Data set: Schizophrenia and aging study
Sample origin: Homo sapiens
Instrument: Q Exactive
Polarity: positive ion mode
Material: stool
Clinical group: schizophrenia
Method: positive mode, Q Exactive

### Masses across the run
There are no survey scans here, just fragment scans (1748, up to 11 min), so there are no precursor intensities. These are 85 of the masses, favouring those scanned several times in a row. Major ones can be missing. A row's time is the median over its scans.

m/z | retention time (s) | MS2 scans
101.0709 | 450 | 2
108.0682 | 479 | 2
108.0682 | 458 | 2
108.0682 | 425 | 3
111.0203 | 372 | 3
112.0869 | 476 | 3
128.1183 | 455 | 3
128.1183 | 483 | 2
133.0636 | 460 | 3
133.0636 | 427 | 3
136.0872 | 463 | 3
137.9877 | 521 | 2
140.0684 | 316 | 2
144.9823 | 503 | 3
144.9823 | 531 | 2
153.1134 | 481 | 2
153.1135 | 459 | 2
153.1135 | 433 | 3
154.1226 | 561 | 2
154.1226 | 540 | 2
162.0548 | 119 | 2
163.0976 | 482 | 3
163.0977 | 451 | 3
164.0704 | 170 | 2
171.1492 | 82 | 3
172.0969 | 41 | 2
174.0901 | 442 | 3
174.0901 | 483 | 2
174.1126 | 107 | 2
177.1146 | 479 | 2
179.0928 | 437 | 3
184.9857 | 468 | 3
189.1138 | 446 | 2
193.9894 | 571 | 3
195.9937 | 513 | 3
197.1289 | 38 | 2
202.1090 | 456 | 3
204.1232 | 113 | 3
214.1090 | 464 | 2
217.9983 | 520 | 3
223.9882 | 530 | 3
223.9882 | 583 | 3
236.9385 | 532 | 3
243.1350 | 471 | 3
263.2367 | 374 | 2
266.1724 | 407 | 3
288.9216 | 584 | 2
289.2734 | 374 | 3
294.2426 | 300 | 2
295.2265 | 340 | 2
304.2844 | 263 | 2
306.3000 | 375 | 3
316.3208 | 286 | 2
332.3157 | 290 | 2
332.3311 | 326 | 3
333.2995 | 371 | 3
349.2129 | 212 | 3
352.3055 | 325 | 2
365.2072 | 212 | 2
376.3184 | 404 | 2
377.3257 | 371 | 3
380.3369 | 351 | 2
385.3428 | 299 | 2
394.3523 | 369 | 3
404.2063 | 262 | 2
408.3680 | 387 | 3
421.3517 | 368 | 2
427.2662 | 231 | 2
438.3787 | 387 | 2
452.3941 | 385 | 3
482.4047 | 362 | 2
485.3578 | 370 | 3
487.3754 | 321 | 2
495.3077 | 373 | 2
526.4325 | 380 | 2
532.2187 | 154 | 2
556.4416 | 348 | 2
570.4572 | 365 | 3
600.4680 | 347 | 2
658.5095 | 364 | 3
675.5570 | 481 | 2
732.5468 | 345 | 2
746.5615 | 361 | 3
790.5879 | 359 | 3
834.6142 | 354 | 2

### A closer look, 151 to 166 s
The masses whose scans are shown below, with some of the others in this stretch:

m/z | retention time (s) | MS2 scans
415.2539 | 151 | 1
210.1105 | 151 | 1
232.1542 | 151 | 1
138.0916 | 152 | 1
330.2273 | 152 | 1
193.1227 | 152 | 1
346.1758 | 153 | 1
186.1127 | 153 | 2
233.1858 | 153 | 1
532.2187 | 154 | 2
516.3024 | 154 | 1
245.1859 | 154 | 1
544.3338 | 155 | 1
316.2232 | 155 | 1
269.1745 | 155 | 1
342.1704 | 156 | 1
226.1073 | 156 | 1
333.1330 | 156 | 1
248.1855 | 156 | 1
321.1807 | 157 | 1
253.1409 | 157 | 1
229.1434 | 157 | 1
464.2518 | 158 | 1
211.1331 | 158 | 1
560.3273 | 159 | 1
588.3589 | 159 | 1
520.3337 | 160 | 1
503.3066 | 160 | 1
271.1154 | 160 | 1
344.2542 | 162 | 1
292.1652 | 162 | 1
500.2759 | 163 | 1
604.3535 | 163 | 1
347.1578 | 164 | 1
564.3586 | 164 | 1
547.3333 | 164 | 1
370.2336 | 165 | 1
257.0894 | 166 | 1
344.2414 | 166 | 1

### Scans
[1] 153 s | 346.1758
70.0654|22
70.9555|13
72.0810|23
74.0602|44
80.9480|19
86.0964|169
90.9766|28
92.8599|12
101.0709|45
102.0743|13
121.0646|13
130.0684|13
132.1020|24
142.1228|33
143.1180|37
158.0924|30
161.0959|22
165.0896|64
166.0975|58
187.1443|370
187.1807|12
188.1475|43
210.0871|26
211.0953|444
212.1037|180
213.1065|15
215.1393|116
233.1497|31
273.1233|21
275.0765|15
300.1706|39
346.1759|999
Best ion formula, uncertain: C18H24N3O4+.
Annotated peaks: m/z 70.0654 C4H8N+; m/z 72.0810 C4H10N+; m/z 74.0602 C3H8NO+; m/z 86.0964 C5H12N+; m/z 101.0709 C4H9N2O+; m/z 132.1020 C6H14NO2+; m/z 142.1228 C8H16NO+; m/z 143.1180 C7H15N2O+; m/z 158.0924 C6H12N3O2+; m/z 161.0959 C11H13O+; m/z 165.0896 C8H11N3O+•; m/z 166.0975 C8H12N3O+; m/z 187.1443 C9H19N2O2+; m/z 210.0871 C9H12N3O3+; m/z 211.0953 C9H13N3O3+•; m/z 212.1037 C9H14N3O3+; m/z 215.1393 C10H19N2O3+; m/z 273.1233 C15H17N2O3+ (C3H7NO lost); m/z 300.1706 C17H22N3O2+ (CH2O2 lost); m/z 346.1759 C18H24N3O4+ precursor

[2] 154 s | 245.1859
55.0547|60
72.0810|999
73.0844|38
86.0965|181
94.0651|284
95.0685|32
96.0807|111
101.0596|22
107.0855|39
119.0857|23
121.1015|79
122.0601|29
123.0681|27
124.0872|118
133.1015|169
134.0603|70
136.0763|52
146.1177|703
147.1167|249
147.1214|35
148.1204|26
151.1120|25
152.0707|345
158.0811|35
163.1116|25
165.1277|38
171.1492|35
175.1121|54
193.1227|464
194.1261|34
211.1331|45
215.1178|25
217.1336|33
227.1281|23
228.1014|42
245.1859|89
C12H25N2O3+; most likely C12H24N2O3 as [M+H]+. No structure assigned.
Chance of each structure for C12H24N2O3 [M+H]+: 0.17 COC(=O)C(CC(C)C)NC(=O)C(N)C(C)C; 0.83 not listed
Annotated peaks: m/z 55.0547 C4H7+; m/z 72.0810 C4H10N+; m/z 86.0965 C5H12N+; m/z 94.0651 C6H8N+; m/z 96.0807 C6H10N+; m/z 121.1015 C9H13+; m/z 133.1015 C10H13+; m/z 134.0603 C8H8NO+; m/z 146.1177 C7H16NO2+ (C5H9NO lost); m/z 147.1167 C11H15+; m/z 245.1859 C12H25N2O3+ precursor

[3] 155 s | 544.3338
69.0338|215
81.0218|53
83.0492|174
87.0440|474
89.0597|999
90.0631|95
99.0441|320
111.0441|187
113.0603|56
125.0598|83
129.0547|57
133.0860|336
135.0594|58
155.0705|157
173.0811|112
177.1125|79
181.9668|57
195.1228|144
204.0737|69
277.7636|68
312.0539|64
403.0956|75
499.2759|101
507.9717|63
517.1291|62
Best ion formula, uncertain: C24H50NO12+.
Annotated peaks: m/z 69.0338 C4H5O+; m/z 83.0492 C5H7O+; m/z 87.0440 C4H7O2+; m/z 89.0597 C4H9O2+; m/z 99.0441 C5H7O2+; m/z 111.0441 C6H7O2+; m/z 113.0603 C6H9O2+; m/z 125.0598 C7H9O2+; m/z 129.0547 C6H9O3+; m/z 133.0860 C6H13O3+; m/z 155.0705 C8H11O3+; m/z 173.0811 C8H13O4+; m/z 177.1125 C8H17O4+; m/z 195.1228 C8H19O5+; m/z 499.2759 C22H43O12+ (C2H7N lost)

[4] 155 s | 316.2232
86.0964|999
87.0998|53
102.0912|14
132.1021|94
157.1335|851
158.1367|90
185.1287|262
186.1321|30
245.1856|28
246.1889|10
C15H30N3O4+; most likely C15H29N3O4 as [M+H]+. No structure assigned.
Chance of each structure for C15H29N3O4 [M+H]+: 0.08 Ala-Ile-Ile, CCC(C)C(NC(=O)C(NC(=O)C(C)N)C(C)CC)C(=O)O; 0.06 Ala-Ile-Leu, CCC(C)C(NC(=O)C(C)N)C(=O)NC(CC(C)C)C(=O)O; 0.05 Ala-Leu-Ile, CCC(C)C(NC(=O)C(CC(C)C)NC(=O)C(C)N)C(=O)O; 0.03 Ala-Leu-Leu, CC(C)CC(NC(=O)C(CC(C)C)NC(=O)C(C)N)C(=O)O; 0.78 not listed
Annotated peaks: m/z 86.0964 C5H12N+; m/z 132.1021 C6H14NO2+; m/z 157.1335 C8H17N2O+; m/z 185.1287 C9H17N2O2+

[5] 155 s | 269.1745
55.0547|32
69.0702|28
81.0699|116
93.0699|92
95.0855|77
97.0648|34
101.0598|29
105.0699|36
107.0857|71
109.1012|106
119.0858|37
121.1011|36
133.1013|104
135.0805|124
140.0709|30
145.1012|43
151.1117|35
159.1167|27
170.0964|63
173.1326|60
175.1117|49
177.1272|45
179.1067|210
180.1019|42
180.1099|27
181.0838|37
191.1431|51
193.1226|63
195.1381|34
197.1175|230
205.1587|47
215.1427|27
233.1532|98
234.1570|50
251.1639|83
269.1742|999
Composition C15H25O4+; not identified further.
Annotated peaks: m/z 55.0547 C4H7+; m/z 69.0702 C5H9+; m/z 81.0699 C6H9+; m/z 93.0699 C7H9+; m/z 95.0855 C7H11+; m/z 97.0648 C6H9O+; m/z 101.0598 C5H9O2+; m/z 105.0699 C8H9+; m/z 107.0857 C8H11+; m/z 109.1012 C8H13+; m/z 119.0858 C9H11+; m/z 121.1011 C9H13+; m/z 133.1013 C10H13+; m/z 135.0805 C9H11O+; m/z 145.1012 C11H13+; m/z 151.1117 C10H15O+; m/z 159.1167 C12H15+; m/z 173.1326 C13H17+; m/z 175.1117 C12H15O+; m/z 177.1272 C12H17O+ (C3H8O3 lost); m/z 179.1067 C11H15O2+ (C4H10O2 lost); m/z 191.1431 C13H19O+ (C2H6O3 lost); m/z 193.1226 C12H17O2+ (C3H8O2 lost); m/z 195.1381 C12H19O2+ (C3H6O2 lost); m/z 197.1175 C11H17O3+ (C4H8O lost); m/z 205.1587 C14H21O+ (CH2O2 + H2O lost); m/z 215.1427 C15H19O+ (3 H2O lost); m/z 233.1532 C15H21O2+ (2 H2O lost); m/z 251.1639 C15H23O3+ (H2O lost); m/z 269.1742 C15H25O4+ precursor

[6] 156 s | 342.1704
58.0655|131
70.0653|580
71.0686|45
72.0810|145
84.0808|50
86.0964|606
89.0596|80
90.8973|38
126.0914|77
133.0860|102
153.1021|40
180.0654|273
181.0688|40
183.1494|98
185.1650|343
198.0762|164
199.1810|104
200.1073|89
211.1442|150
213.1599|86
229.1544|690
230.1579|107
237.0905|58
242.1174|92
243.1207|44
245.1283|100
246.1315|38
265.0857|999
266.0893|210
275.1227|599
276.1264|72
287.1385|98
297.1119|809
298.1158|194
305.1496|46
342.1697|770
Best ion formula, uncertain: C20H24NO4+.
Annotated peaks: m/z 58.0655 C3H8N+; m/z 70.0653 C4H8N+; m/z 72.0810 C4H10N+; m/z 84.0808 C5H10N+; m/z 86.0964 C5H12N+; m/z 126.0914 C7H12NO+; m/z 180.0654 C9H10NO3+; m/z 198.0762 C9H12NO4+; m/z 200.1073 C13H14NO+; m/z 237.0905 C16H13O2+; m/z 242.1174 C15H16NO2+; m/z 265.0857 C17H13O3+; m/z 297.1119 C18H17O4+ (C2H7N lost); m/z 342.1697 C20H24NO4+ precursor

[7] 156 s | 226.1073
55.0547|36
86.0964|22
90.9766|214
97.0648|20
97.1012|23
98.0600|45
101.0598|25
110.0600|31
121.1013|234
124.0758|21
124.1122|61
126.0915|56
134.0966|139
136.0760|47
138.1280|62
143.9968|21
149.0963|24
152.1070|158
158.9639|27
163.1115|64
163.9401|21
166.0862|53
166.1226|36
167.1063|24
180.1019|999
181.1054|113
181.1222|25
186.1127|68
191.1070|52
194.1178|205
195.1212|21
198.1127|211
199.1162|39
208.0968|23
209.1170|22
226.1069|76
C11H16NO4+; most likely C11H15NO4 as [M+H]+. No structure assigned.
Annotated peaks: m/z 98.0600 C5H8NO+; m/z 121.1013 C9H13+; m/z 124.1122 C8H14N+; m/z 126.0915 C7H12NO+; m/z 134.0966 C9H12N+ (C2H4O4 lost); m/z 136.0760 C8H10NO+ (C3H6O3 lost); m/z 138.1280 C9H16N+ (C2O4 lost); m/z 152.1070 C9H14NO+ (C2H2O3 lost); m/z 166.0862 C9H12NO2+ (C2H4O2 lost); m/z 180.1019 C10H14NO2+ (CH2O2 lost); m/z 198.1127 C10H16NO3+ (CO lost); m/z 226.1069 C11H16NO4+ precursor

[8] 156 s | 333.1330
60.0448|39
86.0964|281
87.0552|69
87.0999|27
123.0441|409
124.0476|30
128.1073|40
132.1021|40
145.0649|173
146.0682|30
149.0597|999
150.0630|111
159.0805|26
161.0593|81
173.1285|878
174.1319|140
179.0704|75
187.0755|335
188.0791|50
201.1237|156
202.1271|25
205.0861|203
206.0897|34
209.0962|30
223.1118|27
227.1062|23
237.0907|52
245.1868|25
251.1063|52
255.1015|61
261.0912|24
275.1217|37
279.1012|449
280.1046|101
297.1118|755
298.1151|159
Precursor loses 2 H2O to 297.1118, 3 H2O to 279.1012, C6H10O4 to 187.0755. Small ions: 173.1285 C8H17N2O2+, 123.0441 C7H7O2+, 87.0552 C3H7N2O+, 86.0964 C5H12N+. Often a marker: 86.0964 (leucine or isoleucine immonium); isomers are possible. Formula: undetermined. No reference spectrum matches.

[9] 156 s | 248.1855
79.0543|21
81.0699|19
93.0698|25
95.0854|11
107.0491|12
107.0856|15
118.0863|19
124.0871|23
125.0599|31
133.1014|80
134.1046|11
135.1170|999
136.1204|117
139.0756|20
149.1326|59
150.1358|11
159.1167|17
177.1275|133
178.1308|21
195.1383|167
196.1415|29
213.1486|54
C12H26NO4+; most likely C12H22O4 as [M+NH4]+. No structure assigned.
Annotated peaks: m/z 133.1014 C10H13+; m/z 135.1170 C10H15+; m/z 149.1326 C11H17+; m/z 177.1275 C12H17O+; m/z 195.1383 C12H19O2+ (2 H2O + NH3 lost); m/z 213.1486 C12H21O3+ (H2O + NH3 lost)

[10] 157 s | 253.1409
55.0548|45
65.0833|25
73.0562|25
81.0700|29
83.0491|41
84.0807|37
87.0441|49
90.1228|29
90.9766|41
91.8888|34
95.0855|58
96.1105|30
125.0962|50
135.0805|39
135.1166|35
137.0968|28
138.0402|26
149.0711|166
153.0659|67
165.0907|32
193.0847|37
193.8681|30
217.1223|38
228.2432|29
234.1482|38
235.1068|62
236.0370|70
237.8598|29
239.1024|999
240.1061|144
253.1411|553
Comes out with scan 9, and together they fit one molecule, C12H22O4, as [M+NH4]+ there and [M+Na]+ here. The ion is then C12H22NaO4+.

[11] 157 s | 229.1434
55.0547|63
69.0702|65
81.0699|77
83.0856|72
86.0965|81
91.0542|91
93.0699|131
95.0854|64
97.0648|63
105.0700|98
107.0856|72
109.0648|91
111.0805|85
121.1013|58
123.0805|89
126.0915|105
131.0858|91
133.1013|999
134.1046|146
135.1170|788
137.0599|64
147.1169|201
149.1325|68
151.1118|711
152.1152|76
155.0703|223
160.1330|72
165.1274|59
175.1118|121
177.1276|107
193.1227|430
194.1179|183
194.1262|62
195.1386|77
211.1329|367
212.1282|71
C12H21O4+; most likely C12H20O4 as [M+H]+. No structure assigned.
Chance of each structure for C12H20O4 [M+H]+: 0.09 11-hydroxy-9,10-dihydrojasmonic acid, CC(O)CCCC1C(=O)CCC1CC(=O)O; 0.06 12-hydroxy-9,10-dihydrojasmonic acid, O=C(O)CC1CCC(=O)C1CCCCCO; 0.03 CCC(O)CCC1C(=O)CCC1CC(=O)O (in silico); 0.82 not listed
Annotated peaks: m/z 55.0547 C4H7+; m/z 69.0702 C5H9+; m/z 81.0699 C6H9+; m/z 83.0856 C6H11+; m/z 91.0542 C7H7+; m/z 93.0699 C7H9+; m/z 95.0854 C7H11+; m/z 97.0648 C6H9O+; m/z 105.0700 C8H9+; m/z 107.0856 C8H11+; m/z 109.0648 C7H9O+; m/z 111.0805 C7H11O+; m/z 121.1013 C9H13+; m/z 123.0805 C8H11O+; m/z 131.0858 C10H11+; m/z 133.1013 C10H13+; m/z 135.1170 C10H15+ (C2H6O4 lost); m/z 147.1169 C11H15+; m/z 149.1325 C11H17+ (CH4O4 lost); m/z 151.1118 C10H15O+ (C2H6O3 lost); m/z 155.0703 C8H11O3+ (C4H10O lost); m/z 165.1274 C11H17O+ (CH2O2 + H2O lost); m/z 175.1118 C12H15O+ (3 H2O lost); m/z 193.1227 C12H17O2+ (2 H2O lost); m/z 211.1329 C12H19O3+ (H2O lost)

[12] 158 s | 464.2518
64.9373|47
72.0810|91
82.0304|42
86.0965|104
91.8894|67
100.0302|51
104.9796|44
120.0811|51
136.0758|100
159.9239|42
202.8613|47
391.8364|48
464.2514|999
C25H35N3NaO4+; most likely C25H35N3O4 as [M+Na]+. No structure assigned. Likely class: Phenols. This ion alone may not settle the call.
Annotated peaks: m/z 72.0810 C4H10N+; m/z 86.0965 C5H12N+; m/z 120.0811 C8H10N+; m/z 136.0758 C8H10NO+; m/z 464.2514 C25H35N3NaO4+ precursor

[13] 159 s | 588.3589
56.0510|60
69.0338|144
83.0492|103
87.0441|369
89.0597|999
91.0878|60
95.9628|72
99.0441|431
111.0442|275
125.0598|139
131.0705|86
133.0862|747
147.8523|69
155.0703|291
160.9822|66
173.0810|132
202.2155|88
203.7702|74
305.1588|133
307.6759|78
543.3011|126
C26H54NO13+; most likely C26H50O13 as [M+NH4]+. No structure assigned.
Annotated peaks: m/z 69.0338 C4H5O+; m/z 83.0492 C5H7O+; m/z 87.0441 C4H7O2+; m/z 89.0597 C4H9O2+; m/z 99.0441 C5H7O2+; m/z 111.0442 C6H7O2+; m/z 125.0598 C7H9O2+; m/z 131.0705 C6H11O3+; m/z 133.0862 C6H13O3+; m/z 155.0703 C8H11O3+; m/z 173.0810 C8H13O4+; m/z 305.1588 C14H25O7+; m/z 543.3011 C24H47O13+ (C2H7N lost)

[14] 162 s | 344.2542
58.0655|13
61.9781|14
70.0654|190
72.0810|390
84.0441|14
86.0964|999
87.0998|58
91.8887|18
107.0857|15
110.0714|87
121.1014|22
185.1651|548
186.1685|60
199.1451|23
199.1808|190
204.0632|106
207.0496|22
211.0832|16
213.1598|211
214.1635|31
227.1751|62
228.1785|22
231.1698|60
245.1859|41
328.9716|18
[M+H]+ of C17H33N3O4; a weak lead is Val-Leu-Ile, CCC(C)C(NC(=O)C(CC(C)C)NC(=O)C(N)C(C)C)C(=O)O or something close to it. Likely class: Polypeptides.
Annotated peaks: m/z 70.0654 C4H8N+; m/z 72.0810 C4H10N+; m/z 86.0964 C5H12N+; m/z 110.0714 C5H8N3+; m/z 185.1651 C10H21N2O+; m/z 199.1808 C11H23N2O+; m/z 213.1598 C11H21N2O2+; m/z 227.1751 C12H23N2O2+; m/z 231.1698 C11H23N2O3+; m/z 245.1859 C12H25N2O3+ (C5H9NO lost)

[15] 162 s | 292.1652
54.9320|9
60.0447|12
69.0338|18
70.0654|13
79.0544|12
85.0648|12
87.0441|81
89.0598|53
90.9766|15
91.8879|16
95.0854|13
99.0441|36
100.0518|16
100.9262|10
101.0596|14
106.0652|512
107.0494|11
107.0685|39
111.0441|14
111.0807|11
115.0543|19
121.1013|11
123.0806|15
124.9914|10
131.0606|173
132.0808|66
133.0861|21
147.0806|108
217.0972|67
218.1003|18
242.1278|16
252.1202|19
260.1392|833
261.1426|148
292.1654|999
C15H22N3O3+; most likely C15H21N3O3 as [M+H]+. No structure assigned.
Chance of each structure for C15H21N3O3 [M+H]+: 0.08 COCCN1C(=O)COC2CN(Cc3ccncc3)CC21; 0.03 COCCN1C(=O)NC(=N)C1(C)CCc1ccc(O)cc1; 0.89 not listed
Annotated peaks: m/z 87.0441 C4H7O2+; m/z 99.0441 C5H7O2+; m/z 106.0652 C7H8N+; m/z 131.0606 C8H7N2+; m/z 132.0808 C9H10N+; m/z 147.0806 C10H11O+; m/z 217.0972 C12H13N2O2+ (C3H9NO lost); m/z 260.1392 C14H18N3O2+ (CH4O lost); m/z 292.1654 C15H22N3O3+ precursor

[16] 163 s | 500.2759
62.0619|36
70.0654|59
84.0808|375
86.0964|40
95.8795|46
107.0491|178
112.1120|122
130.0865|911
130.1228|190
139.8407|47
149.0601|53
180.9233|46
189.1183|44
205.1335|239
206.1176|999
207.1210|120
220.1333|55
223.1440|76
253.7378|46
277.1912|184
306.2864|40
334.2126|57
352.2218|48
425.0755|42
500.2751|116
C27H38N3O6+; most likely C27H37N3O6 as [M+H]+. No structure assigned.
Chance of each structure for C27H37N3O6 [M+H]+: 0.15 O=C(CO)NCCCCN(CCCNC(=O)CCc1ccc(O)cc1)C(=O)CCc1ccc(O)cc1 (in silico); 0.85 not listed
Annotated peaks: m/z 70.0654 C4H8N+; m/z 84.0808 C5H10N+; m/z 86.0964 C5H12N+; m/z 107.0491 C7H7O+; m/z 112.1120 C7H14N+; m/z 130.0865 C6H12NO2+; m/z 130.1228 C7H16NO+; m/z 149.0601 C9H9O2+; m/z 205.1335 C12H17N2O+; m/z 206.1176 C12H16NO2+; m/z 220.1333 C13H18NO2+; m/z 223.1440 C12H19N2O2+; m/z 277.1912 C16H25N2O2+; m/z 334.2126 C18H28N3O3+; m/z 500.2751 C27H38N3O6+ precursor

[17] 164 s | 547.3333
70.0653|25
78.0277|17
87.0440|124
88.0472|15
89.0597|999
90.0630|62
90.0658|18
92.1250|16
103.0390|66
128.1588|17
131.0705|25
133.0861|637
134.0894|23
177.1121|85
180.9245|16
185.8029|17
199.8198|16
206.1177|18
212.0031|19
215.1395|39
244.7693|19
[M+H]+ of C24H50O13, probably dodecaethylene glycol, OCCOCCOCCOCCOCCOCCOCCOCCOCCOCCOCCOCCO. Likely class: Organooxygen compounds.
Chance of each structure for C24H50O13 [M+H]+: 0.83 dodecaethylene glycol, OCCOCCOCCOCCOCCOCCOCCOCCOCCOCCOCCOCCO; 0.17 not listed
Annotated peaks: m/z 87.0440 C4H7O2+; m/z 89.0597 C4H9O2+; m/z 103.0390 C4H7O3+; m/z 133.0861 C6H13O3+; m/z 177.1121 C8H17O4+

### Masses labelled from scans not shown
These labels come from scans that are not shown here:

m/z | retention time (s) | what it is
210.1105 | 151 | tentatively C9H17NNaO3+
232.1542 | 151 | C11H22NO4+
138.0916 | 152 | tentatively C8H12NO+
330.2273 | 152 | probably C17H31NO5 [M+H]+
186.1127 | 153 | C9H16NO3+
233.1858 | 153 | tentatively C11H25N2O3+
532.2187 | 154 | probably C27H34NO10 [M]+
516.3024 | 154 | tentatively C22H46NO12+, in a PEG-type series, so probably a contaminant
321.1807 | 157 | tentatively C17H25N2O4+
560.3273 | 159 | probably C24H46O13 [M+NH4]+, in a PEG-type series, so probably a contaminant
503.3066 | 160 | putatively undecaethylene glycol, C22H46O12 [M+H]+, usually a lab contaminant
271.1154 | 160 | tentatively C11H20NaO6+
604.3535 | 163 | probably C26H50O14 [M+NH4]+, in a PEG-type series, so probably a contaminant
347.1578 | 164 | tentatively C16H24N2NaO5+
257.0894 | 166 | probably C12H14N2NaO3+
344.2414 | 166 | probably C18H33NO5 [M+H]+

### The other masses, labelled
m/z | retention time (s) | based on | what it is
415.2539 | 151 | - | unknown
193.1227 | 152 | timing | probably [M+H-2H2O]+ of the molecule that gives 229.1434 (C12H20O4)
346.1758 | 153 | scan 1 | tentatively C18H24N3O4+
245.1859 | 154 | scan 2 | probably C12H24N2O3 [M+H]+
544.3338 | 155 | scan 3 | tentatively C24H50NO12+
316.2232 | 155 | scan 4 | probably C15H29N3O4 [M+H]+
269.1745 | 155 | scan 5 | C15H25O4+
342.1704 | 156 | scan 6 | tentatively C20H24NO4+
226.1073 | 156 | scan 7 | probably C11H15NO4 [M+H]+
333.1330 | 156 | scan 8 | unknown
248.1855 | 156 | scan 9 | probably C12H22O4 [M+NH4]+
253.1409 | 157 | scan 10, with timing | probably [M+Na]+ of the molecule that gives 248.1855 (C12H22O4)
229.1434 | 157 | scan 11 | probably C12H20O4 [M+H]+
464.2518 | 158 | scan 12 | probably C25H35N3O4 [M+Na]+
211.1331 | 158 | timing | probably [M+H-H2O]+ of the molecule that gives 229.1434 (C12H20O4)
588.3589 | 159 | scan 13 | probably C26H50O13 [M+NH4]+
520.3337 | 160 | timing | probably [M+NH4]+ of the molecule that gives 503.3066 (putatively undecaethylene glycol), usually a lab contaminant
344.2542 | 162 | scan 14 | tentatively Val-Leu-Ile or an isomer, C17H33N3O4 [M+H]+
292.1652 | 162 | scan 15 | probably C15H21N3O3 [M+H]+
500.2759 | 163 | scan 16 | probably C27H37N3O6 [M+H]+
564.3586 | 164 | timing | probably [M+NH4]+ of the molecule that gives 547.3333 (likely dodecaethylene glycol), usually a lab contaminant
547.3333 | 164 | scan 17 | likely dodecaethylene glycol, C24H50O13 [M+H]+, usually a lab contaminant
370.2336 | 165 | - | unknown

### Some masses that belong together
- At 156 s, 2 masses probably come from one molecule, C12H22O4: 248.1855 [M+NH4]+ and 253.1409 [M+Na]+.
- At 157 s, 3 masses probably come from one molecule, C12H20O4: 229.1434 [M+H]+, 211.1331 [M+H-H2O]+ and 193.1227 [M+H-2H2O]+.
- At 160 s, 2 masses probably come from one molecule, putatively undecaethylene glycol (C22H46O12), usually a lab contaminant: 503.3066 [M+H]+ and 520.3337 [M+NH4]+.
- At 164 s, 2 masses probably come from one molecule, likely dodecaethylene glycol (C24H50O13), usually a lab contaminant: 547.3333 [M+H]+ and 564.3586 [M+NH4]+.